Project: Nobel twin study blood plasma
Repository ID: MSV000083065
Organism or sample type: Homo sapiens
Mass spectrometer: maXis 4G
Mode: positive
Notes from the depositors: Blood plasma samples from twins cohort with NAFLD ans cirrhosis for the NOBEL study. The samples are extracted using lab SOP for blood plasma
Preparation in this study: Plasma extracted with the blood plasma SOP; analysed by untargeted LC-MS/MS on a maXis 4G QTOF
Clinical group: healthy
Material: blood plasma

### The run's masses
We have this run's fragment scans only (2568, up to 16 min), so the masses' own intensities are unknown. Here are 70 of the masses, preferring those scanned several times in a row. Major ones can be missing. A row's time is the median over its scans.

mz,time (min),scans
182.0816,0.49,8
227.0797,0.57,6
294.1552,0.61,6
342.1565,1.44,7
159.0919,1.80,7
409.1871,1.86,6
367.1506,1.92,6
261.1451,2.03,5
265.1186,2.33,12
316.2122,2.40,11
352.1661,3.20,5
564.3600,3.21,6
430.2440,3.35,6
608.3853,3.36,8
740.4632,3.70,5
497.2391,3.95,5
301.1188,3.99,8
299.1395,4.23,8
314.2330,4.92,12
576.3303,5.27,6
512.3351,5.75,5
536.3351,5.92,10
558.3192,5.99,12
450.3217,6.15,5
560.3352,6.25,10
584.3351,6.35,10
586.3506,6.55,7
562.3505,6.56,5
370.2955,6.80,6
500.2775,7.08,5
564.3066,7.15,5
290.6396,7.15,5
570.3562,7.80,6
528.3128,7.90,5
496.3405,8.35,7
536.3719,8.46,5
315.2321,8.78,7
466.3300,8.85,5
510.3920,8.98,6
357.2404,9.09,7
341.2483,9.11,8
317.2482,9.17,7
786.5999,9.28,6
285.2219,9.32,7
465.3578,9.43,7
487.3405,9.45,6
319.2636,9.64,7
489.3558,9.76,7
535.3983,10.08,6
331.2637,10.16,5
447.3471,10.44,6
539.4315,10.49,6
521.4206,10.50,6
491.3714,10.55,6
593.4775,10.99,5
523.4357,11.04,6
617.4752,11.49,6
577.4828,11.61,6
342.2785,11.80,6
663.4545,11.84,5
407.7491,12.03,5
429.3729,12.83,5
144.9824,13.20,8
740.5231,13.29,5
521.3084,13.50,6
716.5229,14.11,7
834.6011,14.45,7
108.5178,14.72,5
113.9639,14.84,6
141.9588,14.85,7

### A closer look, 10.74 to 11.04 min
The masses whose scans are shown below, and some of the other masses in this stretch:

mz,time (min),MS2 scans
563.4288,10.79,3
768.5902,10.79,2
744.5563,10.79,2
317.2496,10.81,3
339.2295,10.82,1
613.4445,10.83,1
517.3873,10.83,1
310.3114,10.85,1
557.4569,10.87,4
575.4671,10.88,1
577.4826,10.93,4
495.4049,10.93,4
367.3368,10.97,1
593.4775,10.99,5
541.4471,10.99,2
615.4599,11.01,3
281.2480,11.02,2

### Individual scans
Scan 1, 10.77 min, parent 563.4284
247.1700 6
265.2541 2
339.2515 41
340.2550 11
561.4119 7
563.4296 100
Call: Tentative composition C32H60NaO6+. Confidence 0.59.
Peaks:
  m/z 247.1700 C16H23O2+
  m/z 265.2541 C18H33O+
  m/z 339.2515 C18H36NaO4+
  m/z 563.4296 C32H60NaO6+ (precursor)

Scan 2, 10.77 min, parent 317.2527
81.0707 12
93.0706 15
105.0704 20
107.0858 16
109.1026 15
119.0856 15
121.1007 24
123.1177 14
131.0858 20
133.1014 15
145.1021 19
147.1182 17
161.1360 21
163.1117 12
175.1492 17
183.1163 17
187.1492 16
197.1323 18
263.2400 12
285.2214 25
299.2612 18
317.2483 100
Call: By mass alone: 107.0858 C8H11+, 105.0704 C8H9+, 93.0706 C7H9+.

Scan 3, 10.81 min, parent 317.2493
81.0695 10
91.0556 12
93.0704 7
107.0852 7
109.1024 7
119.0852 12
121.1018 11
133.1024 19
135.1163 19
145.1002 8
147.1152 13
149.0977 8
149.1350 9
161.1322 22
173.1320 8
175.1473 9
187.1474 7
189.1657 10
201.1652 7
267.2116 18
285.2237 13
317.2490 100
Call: Tentative composition C21H33O2+. This scan alone may not settle the call.

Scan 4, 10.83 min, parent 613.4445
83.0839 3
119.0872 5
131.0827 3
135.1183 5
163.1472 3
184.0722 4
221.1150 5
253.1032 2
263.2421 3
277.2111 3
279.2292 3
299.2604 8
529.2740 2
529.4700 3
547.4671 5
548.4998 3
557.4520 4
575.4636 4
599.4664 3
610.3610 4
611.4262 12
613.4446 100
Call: No annotation.

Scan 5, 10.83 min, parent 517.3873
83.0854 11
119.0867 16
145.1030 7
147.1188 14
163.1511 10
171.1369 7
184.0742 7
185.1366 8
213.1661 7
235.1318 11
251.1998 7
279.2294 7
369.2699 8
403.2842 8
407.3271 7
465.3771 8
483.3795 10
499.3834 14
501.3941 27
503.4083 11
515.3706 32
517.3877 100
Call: Tentative composition C30H54NaO5+.

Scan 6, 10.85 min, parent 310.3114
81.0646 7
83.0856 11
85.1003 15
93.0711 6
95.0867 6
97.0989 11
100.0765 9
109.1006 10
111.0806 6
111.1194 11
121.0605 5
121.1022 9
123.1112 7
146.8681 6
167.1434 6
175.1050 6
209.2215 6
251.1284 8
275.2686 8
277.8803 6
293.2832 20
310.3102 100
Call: Probably FA 20:1 amide, C20H39NO, as [M+H]+.

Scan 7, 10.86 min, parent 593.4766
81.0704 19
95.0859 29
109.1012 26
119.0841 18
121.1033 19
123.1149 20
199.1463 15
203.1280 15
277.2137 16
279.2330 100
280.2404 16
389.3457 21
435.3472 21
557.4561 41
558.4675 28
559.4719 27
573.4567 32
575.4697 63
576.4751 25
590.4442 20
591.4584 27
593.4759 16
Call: Composition C36H65O6+; not identified further. This scan alone may not settle the call. Confidence 0.91.
Peaks:
  m/z 81.0704 C6H9+
  m/z 95.0859 C7H11+
  m/z 109.1012 C8H13+
  m/z 203.1280 C10H19O4+
  m/z 279.2330 C18H31O2+
  m/z 435.3472 C27H47O4+ loss of C9H18O2
  m/z 557.4561 C36H61O4+ loss of 2 H2O
  m/z 558.4675 C36H62O4+•
  m/z 575.4697 C36H63O5+ loss of H2O
  m/z 593.4759 C36H65O6+ (precursor)

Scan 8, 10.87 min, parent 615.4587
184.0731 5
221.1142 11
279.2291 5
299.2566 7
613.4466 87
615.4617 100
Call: Tentative composition C36H64NaO6+.

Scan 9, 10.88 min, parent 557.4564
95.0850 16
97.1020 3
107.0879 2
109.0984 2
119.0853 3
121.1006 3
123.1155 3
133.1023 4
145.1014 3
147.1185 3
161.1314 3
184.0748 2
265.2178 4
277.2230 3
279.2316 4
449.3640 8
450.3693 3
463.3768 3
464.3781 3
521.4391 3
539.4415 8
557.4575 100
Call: Composition C36H61O4+; not identified further. This scan alone may not settle the call.

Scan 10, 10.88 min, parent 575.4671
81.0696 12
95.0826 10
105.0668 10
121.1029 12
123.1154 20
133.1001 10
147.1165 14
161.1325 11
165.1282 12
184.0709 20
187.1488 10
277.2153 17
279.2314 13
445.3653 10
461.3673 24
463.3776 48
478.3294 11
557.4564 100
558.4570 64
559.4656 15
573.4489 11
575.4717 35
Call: Tentative composition C36H63O5+.

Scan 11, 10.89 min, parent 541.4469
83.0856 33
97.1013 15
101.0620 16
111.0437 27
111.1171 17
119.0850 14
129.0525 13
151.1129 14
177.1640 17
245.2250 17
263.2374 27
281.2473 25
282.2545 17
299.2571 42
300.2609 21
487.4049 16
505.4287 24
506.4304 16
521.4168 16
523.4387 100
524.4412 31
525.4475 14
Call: Tentative composition C32H61O6+.

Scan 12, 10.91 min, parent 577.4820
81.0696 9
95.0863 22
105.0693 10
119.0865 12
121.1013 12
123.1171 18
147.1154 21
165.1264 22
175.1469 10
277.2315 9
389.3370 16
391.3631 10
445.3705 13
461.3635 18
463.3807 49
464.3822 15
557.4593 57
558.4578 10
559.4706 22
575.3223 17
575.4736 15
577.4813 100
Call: Tentative composition C36H65O5+.

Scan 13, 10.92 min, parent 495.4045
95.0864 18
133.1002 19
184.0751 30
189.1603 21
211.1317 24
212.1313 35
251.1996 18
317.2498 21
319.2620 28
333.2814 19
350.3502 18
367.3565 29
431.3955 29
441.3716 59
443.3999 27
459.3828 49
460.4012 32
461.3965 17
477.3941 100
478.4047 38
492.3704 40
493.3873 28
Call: Tentative composition C30H55O5+.

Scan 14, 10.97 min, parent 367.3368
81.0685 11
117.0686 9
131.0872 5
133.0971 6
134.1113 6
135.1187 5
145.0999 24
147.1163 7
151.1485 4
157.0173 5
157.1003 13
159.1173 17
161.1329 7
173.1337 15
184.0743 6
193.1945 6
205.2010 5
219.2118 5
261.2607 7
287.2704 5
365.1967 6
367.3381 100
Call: Tentative composition C27H43+.

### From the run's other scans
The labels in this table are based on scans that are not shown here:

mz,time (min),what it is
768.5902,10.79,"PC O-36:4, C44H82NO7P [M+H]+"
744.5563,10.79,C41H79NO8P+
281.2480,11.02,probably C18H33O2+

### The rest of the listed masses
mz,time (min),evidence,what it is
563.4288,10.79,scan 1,tentatively C32H60NaO6+
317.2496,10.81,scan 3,tentatively C21H33O2+
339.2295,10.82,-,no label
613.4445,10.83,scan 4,no label
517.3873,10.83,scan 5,tentatively C30H54NaO5+
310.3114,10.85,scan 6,"likely FA 20:1 amide, C20H39NO [M+H]+"
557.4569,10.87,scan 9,probably C36H61O4+
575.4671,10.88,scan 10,tentatively C36H63O5+
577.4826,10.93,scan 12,tentatively C36H65O5+
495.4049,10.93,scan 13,tentatively C30H55O5+
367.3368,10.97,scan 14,tentatively C27H43+
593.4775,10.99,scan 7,probably C36H65O6+
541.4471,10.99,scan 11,tentatively C32H61O6+
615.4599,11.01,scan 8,tentatively C36H64NaO6+